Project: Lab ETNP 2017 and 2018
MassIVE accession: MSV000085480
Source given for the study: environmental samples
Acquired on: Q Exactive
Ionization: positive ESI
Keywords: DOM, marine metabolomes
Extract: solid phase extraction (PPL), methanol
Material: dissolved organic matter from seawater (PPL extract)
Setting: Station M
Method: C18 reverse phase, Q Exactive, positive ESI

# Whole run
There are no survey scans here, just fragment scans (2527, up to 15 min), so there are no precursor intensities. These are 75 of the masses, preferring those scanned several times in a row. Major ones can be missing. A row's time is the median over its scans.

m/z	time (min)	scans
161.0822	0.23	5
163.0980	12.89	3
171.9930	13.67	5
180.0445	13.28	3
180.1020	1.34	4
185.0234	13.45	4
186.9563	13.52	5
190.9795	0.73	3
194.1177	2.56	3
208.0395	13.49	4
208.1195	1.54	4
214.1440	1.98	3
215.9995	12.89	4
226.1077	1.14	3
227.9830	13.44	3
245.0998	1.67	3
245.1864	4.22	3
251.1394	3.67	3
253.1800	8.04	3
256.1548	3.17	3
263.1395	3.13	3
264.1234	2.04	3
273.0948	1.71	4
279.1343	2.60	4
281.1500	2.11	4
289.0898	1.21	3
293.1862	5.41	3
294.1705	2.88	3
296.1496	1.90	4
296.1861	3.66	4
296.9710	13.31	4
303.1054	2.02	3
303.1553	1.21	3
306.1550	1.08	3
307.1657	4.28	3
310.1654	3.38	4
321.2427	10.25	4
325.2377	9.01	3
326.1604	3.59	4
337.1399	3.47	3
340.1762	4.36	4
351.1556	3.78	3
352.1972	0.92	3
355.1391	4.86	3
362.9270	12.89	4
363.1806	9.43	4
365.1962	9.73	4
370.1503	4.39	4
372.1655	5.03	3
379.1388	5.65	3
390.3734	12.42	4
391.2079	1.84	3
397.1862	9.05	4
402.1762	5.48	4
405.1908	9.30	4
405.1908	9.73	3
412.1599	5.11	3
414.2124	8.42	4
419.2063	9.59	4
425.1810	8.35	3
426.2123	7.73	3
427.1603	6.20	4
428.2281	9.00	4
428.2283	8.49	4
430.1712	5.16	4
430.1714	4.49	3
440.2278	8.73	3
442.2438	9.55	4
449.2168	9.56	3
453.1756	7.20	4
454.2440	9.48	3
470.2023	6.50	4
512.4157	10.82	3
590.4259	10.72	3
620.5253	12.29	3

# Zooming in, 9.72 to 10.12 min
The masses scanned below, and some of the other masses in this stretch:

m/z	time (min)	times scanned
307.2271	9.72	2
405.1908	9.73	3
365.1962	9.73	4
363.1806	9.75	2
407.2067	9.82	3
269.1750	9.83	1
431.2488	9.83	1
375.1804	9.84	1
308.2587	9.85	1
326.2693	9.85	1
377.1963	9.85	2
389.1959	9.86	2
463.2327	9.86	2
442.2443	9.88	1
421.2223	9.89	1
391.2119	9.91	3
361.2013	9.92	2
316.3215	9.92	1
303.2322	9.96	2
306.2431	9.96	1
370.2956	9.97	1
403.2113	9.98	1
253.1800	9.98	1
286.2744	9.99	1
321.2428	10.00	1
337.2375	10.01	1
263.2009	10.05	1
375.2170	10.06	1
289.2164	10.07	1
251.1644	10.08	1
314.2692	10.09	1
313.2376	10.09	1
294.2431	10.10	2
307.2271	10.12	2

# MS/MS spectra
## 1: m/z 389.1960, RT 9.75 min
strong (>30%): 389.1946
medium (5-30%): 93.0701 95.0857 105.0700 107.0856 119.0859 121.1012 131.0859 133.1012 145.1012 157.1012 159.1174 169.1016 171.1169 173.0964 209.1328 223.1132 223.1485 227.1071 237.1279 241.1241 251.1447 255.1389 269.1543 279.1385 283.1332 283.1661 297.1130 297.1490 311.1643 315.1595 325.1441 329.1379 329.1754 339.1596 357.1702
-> The ion is C22H29O6+.
Fragment ions:
- 93.0701 C7H9+
- 95.0857 C7H11+
- 105.0700 C8H9+
- 107.0856 C8H11+
- 119.0859 C9H11+
- 121.1012 C9H13+
- 131.0859 C10H11+
- 133.1012 C10H13+
- 145.1012 C11H13+
- 157.1012 C12H13+
- 159.1174 C12H15+
- 169.1016 C13H13+
- 171.1169 C13H15+
- 173.0964 C12H13O+
- 209.1328 C16H17+
- 223.1485 C17H19+
- 227.1071 C15H15O2+
- 237.1279 C17H17O+
- 255.1389 C17H19O2+
- 269.1543 C18H21O2+
- 279.1385 C19H19O2+
- 283.1332 C18H19O3+
- 297.1490 C19H21O3+ (loss of C3H8O3)
- 311.1643 C20H23O3+ (loss of C2H6O3)
- 315.1595 C19H23O4+ (loss of C3H6O2)
- 325.1441 C20H21O4+
- 329.1379 C19H21O5+ (loss of C3H8O)
- 329.1754 C20H25O4+ (loss of C2H4O2)
- 339.1596 C21H23O4+
- 357.1702 C21H25O5+ (loss of CH4O)
- 389.1946 C22H29O6+ (precursor)

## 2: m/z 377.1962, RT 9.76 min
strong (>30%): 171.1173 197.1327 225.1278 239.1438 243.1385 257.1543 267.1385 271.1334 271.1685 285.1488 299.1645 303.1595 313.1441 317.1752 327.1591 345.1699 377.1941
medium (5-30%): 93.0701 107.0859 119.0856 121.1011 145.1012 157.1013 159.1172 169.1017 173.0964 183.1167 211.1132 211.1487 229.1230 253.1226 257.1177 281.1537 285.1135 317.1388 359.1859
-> The ion is C21H29O6+. Likely class: Prenol lipids.
Fragment ions:
- 93.0701 C7H9+
- 107.0859 C8H11+
- 119.0856 C9H11+
- 121.1011 C9H13+
- 145.1012 C11H13+
- 157.1013 C12H13+
- 159.1172 C12H15+
- 169.1017 C13H13+
- 171.1173 C13H15+
- 173.0964 C12H13O+
- 183.1167 C14H15+
- 197.1327 C15H17+
- 211.1487 C16H19+
- 225.1278 C16H17O+
- 229.1230 C15H17O2+
- 239.1438 C17H19O+
- 243.1385 C16H19O2+
- 257.1177 C16H17O3+
- 257.1543 C17H21O2+
- 267.1385 C18H19O2+
- 271.1334 C17H19O3+
- 281.1537 C19H21O2+
- 285.1488 C18H21O3+ (loss of C3H8O3)
- 299.1645 C19H23O3+ (loss of C2H6O3)
- 303.1595 C18H23O4+ (loss of C3H6O2)
- 313.1441 C19H21O4+
- 317.1388 C18H21O5+ (loss of C3H8O)
- 317.1752 C19H25O4+ (loss of C2H4O2)
- 327.1591 C20H23O4+
- 345.1699 C20H25O5+ (loss of CH4O)
- 359.1859 C21H27O5+ (loss of H2O)
- 377.1941 C21H29O6+ (precursor)

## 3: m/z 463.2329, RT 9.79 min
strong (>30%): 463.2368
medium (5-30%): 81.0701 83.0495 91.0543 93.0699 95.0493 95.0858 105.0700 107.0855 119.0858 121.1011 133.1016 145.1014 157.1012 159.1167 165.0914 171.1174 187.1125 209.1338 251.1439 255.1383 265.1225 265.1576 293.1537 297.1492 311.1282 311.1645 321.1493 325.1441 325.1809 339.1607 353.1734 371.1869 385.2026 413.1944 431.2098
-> Best ion formula, uncertain: C25H35O8+.
Fragment ions:
- 81.0701 C6H9+
- 83.0495 C5H7O+
- 91.0543 C7H7+
- 93.0699 C7H9+
- 95.0493 C6H7O+
- 95.0858 C7H11+
- 105.0700 C8H9+
- 107.0855 C8H11+
- 119.0858 C9H11+
- 121.1011 C9H13+
- 133.1016 C10H13+
- 145.1014 C11H13+
- 157.1012 C12H13+
- 159.1167 C12H15+
- 165.0914 C10H13O2+
- 171.1174 C13H15+
- 187.1125 C13H15O+
- 251.1439 C18H19O+
- 255.1383 C17H19O2+
- 297.1492 C19H21O3+
- 311.1645 C20H23O3+
- 325.1809 C21H25O3+
- 371.1869 C22H27O5+ (loss of C3H8O3)
- 385.2026 C23H29O5+ (loss of C2H6O3)
- 463.2368 C25H35O8+ (precursor)

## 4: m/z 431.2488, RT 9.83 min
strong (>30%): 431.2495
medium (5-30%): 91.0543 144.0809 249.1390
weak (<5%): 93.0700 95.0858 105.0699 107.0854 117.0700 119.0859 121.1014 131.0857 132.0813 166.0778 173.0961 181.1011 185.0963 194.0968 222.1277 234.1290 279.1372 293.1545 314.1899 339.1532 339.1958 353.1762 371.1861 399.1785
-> The ion is C31H31N2+.
Fragment ions:
- 91.0543 C7H7+
- 144.0809 C10H10N+
- 181.1011 C14H13+
- 194.0968 C14H12N+
- 222.1277 C16H16N+
- 249.1390 C17H17N2+
- 431.2495 C31H31N2+ (precursor)

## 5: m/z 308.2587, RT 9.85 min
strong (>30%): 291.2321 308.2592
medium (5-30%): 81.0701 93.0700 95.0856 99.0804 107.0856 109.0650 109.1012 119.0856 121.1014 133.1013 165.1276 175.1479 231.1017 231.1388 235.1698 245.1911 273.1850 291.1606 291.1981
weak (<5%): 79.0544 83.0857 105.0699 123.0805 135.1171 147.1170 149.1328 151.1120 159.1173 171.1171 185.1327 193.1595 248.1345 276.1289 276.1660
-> The ion is C19H34NO2+.
Fragment ions:
- 81.0701 C6H9+
- 93.0700 C7H9+
- 95.0856 C7H11+
- 99.0804 C6H11O+
- 107.0856 C8H11+
- 109.0650 C7H9O+
- 109.1012 C8H13+
- 119.0856 C9H11+
- 121.1014 C9H13+
- 133.1013 C10H13+
- 149.1328 C11H17+
- 159.1173 C12H15+
- 165.1276 C11H17O+
- 175.1479 C13H19+
- 193.1595 C13H21O+
- 235.1698 C15H23O2+ (loss of C4H11N)
- 245.1911 C17H25O+
- 291.2321 C19H31O2+ (loss of NH3)
- 308.2592 C19H34NO2+ (precursor)

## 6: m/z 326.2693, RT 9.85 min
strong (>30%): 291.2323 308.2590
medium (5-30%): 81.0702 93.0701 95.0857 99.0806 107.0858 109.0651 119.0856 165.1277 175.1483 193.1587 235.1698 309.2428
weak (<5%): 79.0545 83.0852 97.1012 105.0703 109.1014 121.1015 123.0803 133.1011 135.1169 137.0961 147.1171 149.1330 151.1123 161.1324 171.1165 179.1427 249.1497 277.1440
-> The ion is C19H36NO3+.
Fragment ions:
- 81.0702 C6H9+
- 93.0701 C7H9+
- 95.0857 C7H11+
- 99.0806 C6H11O+
- 107.0858 C8H11+
- 109.0651 C7H9O+
- 109.1014 C8H13+
- 119.0856 C9H11+
- 133.1011 C10H13+
- 165.1277 C11H17O+
- 175.1483 C13H19+
- 193.1587 C13H21O+
- 291.2323 C19H31O2+ (loss of H2O + NH3)
- 308.2590 C19H34NO2+ (loss of H2O)
- 309.2428 C19H33O3+ (loss of NH3)

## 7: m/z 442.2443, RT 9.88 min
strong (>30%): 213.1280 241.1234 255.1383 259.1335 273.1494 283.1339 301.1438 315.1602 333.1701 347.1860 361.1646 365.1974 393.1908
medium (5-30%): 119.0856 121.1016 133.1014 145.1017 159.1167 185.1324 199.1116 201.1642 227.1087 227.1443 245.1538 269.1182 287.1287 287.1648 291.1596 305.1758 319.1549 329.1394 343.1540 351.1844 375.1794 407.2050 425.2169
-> C22H36NO8+; most likely C22H32O8 as [M+NH4]+. No structure assigned.
Fragment ions:
- 119.0856 C9H11+
- 121.1016 C9H13+
- 133.1014 C10H13+
- 145.1017 C11H13+
- 159.1167 C12H15+
- 185.1324 C14H17+
- 199.1116 C14H15O+
- 201.1642 C15H21+
- 213.1280 C15H17O+
- 241.1234 C16H17O2+
- 245.1538 C16H21O2+
- 291.1596 C17H23O4+
- 305.1758 C18H25O4+
- 315.1602 C19H23O4+
- 329.1394 C19H21O5+
- 333.1701 C19H25O5+
- 343.1540 C20H23O5+
- 347.1860 C20H27O5+
- 351.1844 C22H25NO3+•
- 361.1646 C20H25O6+
- 365.1974 C20H29O6+ (loss of C2H7NO2)
- 393.1908 C21H29O7+
- 425.2169 C22H33O8+ (loss of NH3)

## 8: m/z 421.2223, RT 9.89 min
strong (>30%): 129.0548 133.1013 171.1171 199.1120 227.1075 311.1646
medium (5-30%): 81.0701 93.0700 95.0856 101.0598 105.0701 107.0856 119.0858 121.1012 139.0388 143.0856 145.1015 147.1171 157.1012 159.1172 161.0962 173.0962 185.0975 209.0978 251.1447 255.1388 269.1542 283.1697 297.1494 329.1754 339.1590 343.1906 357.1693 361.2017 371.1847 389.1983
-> Tentative formulas, best first: C23H33O7+ 0.81. The first would be C23H32O7 as [M+H]+. Assuming C23H33O7+: fragment formulas: 371.1847 C22H27O5+, 361.2017 C21H29O5+, 357.1693 C21H25O5+, 343.1906 C21H27O4+, 339.1590 C21H23O4+, 329.1754 C20H25O4+, 311.1646 C20H23O3+, 283.1697 C19H23O2+, 269.1542 C18H21O2+, 255.1388 C17H19O2+, 227.1075 C15H15O2+, 199.1120 C14H15O+, 173.0962 C12H13O+, 171.1171 C13H15+, 161.0962 C11H13O+, 159.1172 C12H15+, 157.1012 C12H13+, 147.1171 C11H15+, 145.1015 C11H13+, 143.0856 C11H11+, 139.0388 C7H7O3+, 133.1013 C10H13+, 129.0548 C6H9O3+, 121.1012 C9H13+, 119.0858 C9H11+, 107.0856 C8H11+, 105.0701 C8H9+, 101.0598 C5H9O2+, 95.0856 C7H11+, 93.0700 C7H9+, 81.0701 C6H9+. Neutral losses: C2H4O2 to 361.2017.

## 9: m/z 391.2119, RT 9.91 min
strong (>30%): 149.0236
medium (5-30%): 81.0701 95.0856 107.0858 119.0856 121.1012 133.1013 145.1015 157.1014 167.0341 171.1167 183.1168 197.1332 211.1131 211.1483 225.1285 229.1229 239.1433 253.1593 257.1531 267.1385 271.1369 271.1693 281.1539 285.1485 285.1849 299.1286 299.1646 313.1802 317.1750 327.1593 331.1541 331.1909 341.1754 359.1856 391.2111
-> C22H31O6+; most likely C22H30O6 as [M+H]+. No structure assigned.
Fragment ions:
- 81.0701 C6H9+
- 95.0856 C7H11+
- 107.0858 C8H11+
- 119.0856 C9H11+
- 121.1012 C9H13+
- 133.1013 C10H13+
- 145.1015 C11H13+
- 149.0236 C8H5O3+
- 157.1014 C12H13+
- 167.0341 C8H7O4+
- 171.1167 C13H15+
- 183.1168 C14H15+
- 197.1332 C15H17+
- 211.1483 C16H19+
- 225.1285 C16H17O+
- 229.1229 C15H17O2+
- 239.1433 C17H19O+
- 253.1593 C18H21O+
- 257.1531 C17H21O2+
- 271.1693 C18H23O2+
- 281.1539 C19H21O2+
- 285.1485 C18H21O3+
- 285.1849 C19H25O2+
- 299.1646 C19H23O3+ (loss of C3H8O3)
- 313.1802 C20H25O3+ (loss of C2H6O3)
- 317.1750 C19H25O4+ (loss of C3H6O2)
- 327.1593 C20H23O4+
- 331.1541 C19H23O5+ (loss of C3H8O)
- 331.1909 C20H27O4+ (loss of C2H4O2)
- 341.1754 C21H25O4+
- 359.1856 C21H27O5+ (loss of CH4O)
- 391.2111 C22H31O6+ (precursor)

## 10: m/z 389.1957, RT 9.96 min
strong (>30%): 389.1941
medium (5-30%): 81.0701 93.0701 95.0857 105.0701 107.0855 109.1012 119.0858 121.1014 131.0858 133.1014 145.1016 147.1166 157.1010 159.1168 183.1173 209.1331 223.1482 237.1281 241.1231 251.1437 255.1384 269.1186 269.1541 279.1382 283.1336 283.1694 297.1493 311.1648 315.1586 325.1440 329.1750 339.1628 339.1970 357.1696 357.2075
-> The ion is C22H29O6+.
Fragment ions:
- 81.0701 C6H9+
- 93.0701 C7H9+
- 95.0857 C7H11+
- 105.0701 C8H9+
- 107.0855 C8H11+
- 109.1012 C8H13+
- 119.0858 C9H11+
- 121.1014 C9H13+
- 131.0858 C10H11+
- 133.1014 C10H13+
- 145.1016 C11H13+
- 147.1166 C11H15+
- 157.1010 C12H13+
- 159.1168 C12H15+
- 183.1173 C14H15+
- 209.1331 C16H17+
- 223.1482 C17H19+
- 237.1281 C17H17O+
- 241.1231 C16H17O2+
- 251.1437 C18H19O+
- 255.1384 C17H19O2+
- 269.1541 C18H21O2+
- 279.1382 C19H19O2+
- 283.1336 C18H19O3+
- 283.1694 C19H23O2+
- 297.1493 C19H21O3+ (loss of C3H8O3)
- 311.1648 C20H23O3+ (loss of C2H6O3)
- 315.1586 C19H23O4+ (loss of C3H6O2)
- 325.1440 C20H21O4+
- 329.1750 C20H25O4+ (loss of C2H4O2)
- 357.1696 C21H25O5+ (loss of CH4O)
- 389.1941 C22H29O6+ (precursor)

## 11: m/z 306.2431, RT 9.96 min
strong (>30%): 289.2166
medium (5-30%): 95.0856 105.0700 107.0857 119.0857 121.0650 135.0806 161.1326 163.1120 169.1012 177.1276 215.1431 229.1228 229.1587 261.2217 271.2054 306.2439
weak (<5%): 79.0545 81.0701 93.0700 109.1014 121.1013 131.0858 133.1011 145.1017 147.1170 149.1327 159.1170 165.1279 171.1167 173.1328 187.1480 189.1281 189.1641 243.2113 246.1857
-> The ion is C19H32NO2+.
Fragment ions:
- 79.0545 C6H7+
- 81.0701 C6H9+
- 93.0700 C7H9+
- 95.0856 C7H11+
- 105.0700 C8H9+
- 107.0857 C8H11+
- 119.0857 C9H11+
- 121.0650 C8H9O+
- 133.1011 C10H13+
- 135.0806 C9H11O+
- 147.1170 C11H15+
- 161.1326 C12H17+
- 163.1120 C11H15O+
- 177.1276 C12H17O+
- 229.1587 C16H21O+
- 246.1857 C16H24NO+ (loss of C3H8O)
- 261.2217 C18H29O+ (loss of CH3NO)
- 271.2054 C19H27O+ (loss of H2O + NH3)
- 289.2166 C19H29O2+ (loss of NH3)
- 306.2439 C19H32NO2+ (precursor)

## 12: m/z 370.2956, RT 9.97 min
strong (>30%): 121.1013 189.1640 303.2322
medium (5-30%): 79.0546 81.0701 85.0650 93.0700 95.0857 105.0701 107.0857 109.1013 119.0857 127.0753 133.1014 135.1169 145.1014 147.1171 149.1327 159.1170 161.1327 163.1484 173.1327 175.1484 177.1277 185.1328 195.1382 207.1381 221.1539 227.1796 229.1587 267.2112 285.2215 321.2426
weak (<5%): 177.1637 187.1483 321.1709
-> C21H40NO4+; most likely C21H36O4 as [M+NH4]+. No structure assigned.
Fragment ions:
- 79.0546 C6H7+
- 81.0701 C6H9+
- 85.0650 C5H9O+
- 93.0700 C7H9+
- 95.0857 C7H11+
- 105.0701 C8H9+
- 107.0857 C8H11+
- 109.1013 C8H13+
- 119.0857 C9H11+
- 121.1013 C9H13+
- 127.0753 C7H11O2+
- 133.1014 C10H13+
- 135.1169 C10H15+
- 145.1014 C11H13+
- 147.1171 C11H15+
- 149.1327 C11H17+
- 159.1170 C12H15+
- 161.1327 C12H17+
- 163.1484 C12H19+
- 173.1327 C13H17+
- 175.1484 C13H19+
- 177.1277 C12H17O+
- 177.1637 C13H21+
- 185.1328 C14H17+
- 187.1483 C14H19+
- 189.1640 C14H21+
- 195.1382 C12H19O2+
- 267.2112 C20H27+
- 285.2215 C20H29O+
- 303.2322 C20H31O2+
- 321.2426 C20H33O3+

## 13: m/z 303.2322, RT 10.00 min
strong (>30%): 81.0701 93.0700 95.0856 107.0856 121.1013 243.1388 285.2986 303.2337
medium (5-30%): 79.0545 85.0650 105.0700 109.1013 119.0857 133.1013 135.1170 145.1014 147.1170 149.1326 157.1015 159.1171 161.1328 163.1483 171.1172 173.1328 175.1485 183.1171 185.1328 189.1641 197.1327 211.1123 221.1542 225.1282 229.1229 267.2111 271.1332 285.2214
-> The ion is C20H31O2+.
Fragment ions:
- 79.0545 C6H7+
- 81.0701 C6H9+
- 85.0650 C5H9O+
- 93.0700 C7H9+
- 95.0856 C7H11+
- 105.0700 C8H9+
- 107.0856 C8H11+
- 109.1013 C8H13+
- 119.0857 C9H11+
- 121.1013 C9H13+
- 133.1013 C10H13+
- 135.1170 C10H15+
- 145.1014 C11H13+
- 147.1170 C11H15+
- 149.1326 C11H17+
- 157.1015 C12H13+
- 159.1171 C12H15+
- 161.1328 C12H17+
- 163.1483 C12H19+
- 171.1172 C13H15+
- 173.1328 C13H17+
- 175.1485 C13H19+
- 185.1328 C14H17+
- 189.1641 C14H21+
- 221.1542 C14H21O2+ (loss of C6H10)
- 267.2111 C20H27+ (loss of 2 H2O)
- 285.2214 C20H29O+ (loss of H2O)
- 303.2337 C20H31O2+ (precursor)

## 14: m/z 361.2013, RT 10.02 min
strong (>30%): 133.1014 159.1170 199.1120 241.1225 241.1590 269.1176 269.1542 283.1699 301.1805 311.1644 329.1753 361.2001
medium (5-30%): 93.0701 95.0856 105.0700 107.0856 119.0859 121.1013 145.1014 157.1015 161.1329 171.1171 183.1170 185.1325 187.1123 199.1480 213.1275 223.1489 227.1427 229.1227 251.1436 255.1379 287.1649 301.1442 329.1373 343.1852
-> The ion is C21H29O5+.
Fragment ions:
- 93.0701 C7H9+
- 95.0856 C7H11+
- 105.0700 C8H9+
- 107.0856 C8H11+
- 119.0859 C9H11+
- 121.1013 C9H13+
- 133.1014 C10H13+
- 145.1014 C11H13+
- 157.1015 C12H13+
- 159.1170 C12H15+
- 161.1329 C12H17+
- 171.1171 C13H15+
- 183.1170 C14H15+
- 185.1325 C14H17+
- 187.1123 C13H15O+
- 199.1120 C14H15O+
- 199.1480 C15H19+
- 213.1275 C15H17O+
- 223.1489 C17H19+
- 227.1427 C16H19O+
- 229.1227 C15H17O2+
- 241.1225 C16H17O2+
- 241.1590 C17H21O+
- 251.1436 C18H19O+
- 255.1379 C17H19O2+
- 269.1542 C18H21O2+ (loss of C3H8O3)
- 283.1699 C19H23O2+ (loss of C2H6O3)
- 287.1649 C18H23O3+ (loss of C3H6O2)
- 301.1442 C18H21O4+ (loss of C3H8O)
- 301.1805 C19H25O3+ (loss of C2H4O2)
- 311.1644 C20H23O3+
- 329.1753 C20H25O4+ (loss of CH4O)
- 361.2001 C21H29O5+ (precursor)

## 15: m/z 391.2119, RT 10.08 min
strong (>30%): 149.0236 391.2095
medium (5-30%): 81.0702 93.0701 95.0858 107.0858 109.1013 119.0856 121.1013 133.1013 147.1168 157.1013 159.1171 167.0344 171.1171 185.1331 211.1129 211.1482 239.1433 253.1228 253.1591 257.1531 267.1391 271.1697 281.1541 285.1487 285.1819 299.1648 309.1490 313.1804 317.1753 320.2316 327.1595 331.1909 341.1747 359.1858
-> The ion is C22H31O6+.
Fragment ions:
- 81.0702 C6H9+
- 93.0701 C7H9+
- 95.0858 C7H11+
- 107.0858 C8H11+
- 109.1013 C8H13+
- 119.0856 C9H11+
- 121.1013 C9H13+
- 133.1013 C10H13+
- 147.1168 C11H15+
- 149.0236 C8H5O3+
- 157.1013 C12H13+
- 159.1171 C12H15+
- 167.0344 C8H7O4+
- 171.1171 C13H15+
- 185.1331 C14H17+
- 211.1129 C15H15O+
- 211.1482 C16H19+
- 239.1433 C17H19O+
- 253.1591 C18H21O+
- 257.1531 C17H21O2+
- 271.1697 C18H23O2+
- 281.1541 C19H21O2+
- 285.1487 C18H21O3+
- 299.1648 C19H23O3+ (loss of C3H8O3)
- 309.1490 C20H21O3+
- 313.1804 C20H25O3+ (loss of C2H6O3)
- 317.1753 C19H25O4+ (loss of C3H6O2)
- 327.1595 C20H23O4+
- 331.1909 C20H27O4+ (loss of C2H4O2)
- 341.1747 C21H25O4+
- 359.1858 C21H27O5+ (loss of CH4O)
- 391.2095 C22H31O6+ (precursor)

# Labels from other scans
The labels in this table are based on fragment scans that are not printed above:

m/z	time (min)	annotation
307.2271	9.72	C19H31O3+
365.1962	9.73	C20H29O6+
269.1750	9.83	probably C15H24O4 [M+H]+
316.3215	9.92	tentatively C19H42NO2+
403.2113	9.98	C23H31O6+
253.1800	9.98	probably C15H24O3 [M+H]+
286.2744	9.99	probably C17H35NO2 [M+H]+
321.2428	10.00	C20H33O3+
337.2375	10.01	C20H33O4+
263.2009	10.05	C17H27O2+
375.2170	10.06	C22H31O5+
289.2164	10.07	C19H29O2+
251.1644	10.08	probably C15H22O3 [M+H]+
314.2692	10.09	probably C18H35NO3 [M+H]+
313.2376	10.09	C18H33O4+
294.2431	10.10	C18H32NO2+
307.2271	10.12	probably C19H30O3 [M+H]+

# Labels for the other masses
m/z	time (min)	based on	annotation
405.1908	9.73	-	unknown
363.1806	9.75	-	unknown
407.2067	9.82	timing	probably [M+H-H2O]+ of the molecule that gives 442.2443 (C22H32O8)
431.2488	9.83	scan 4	C31H31N2+
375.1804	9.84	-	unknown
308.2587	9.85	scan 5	C19H34NO2+
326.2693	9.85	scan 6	C19H36NO3+
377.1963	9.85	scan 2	C21H29O6+
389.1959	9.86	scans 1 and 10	C22H29O6+
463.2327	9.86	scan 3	tentatively C25H35O8+
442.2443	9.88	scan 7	probably C22H32O8 [M+NH4]+
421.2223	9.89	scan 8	unknown
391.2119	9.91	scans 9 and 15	probably C22H30O6 [M+H]+
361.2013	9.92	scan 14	C21H29O5+
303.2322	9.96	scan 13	C20H31O2+
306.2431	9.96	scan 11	C19H32NO2+
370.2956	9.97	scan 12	probably C21H36O4 [M+NH4]+

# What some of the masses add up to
- At 9.88 min, 2 masses probably come from one molecule, C22H32O8: 442.2443 [M+NH4]+ and 407.2067 [M+H-H2O]+.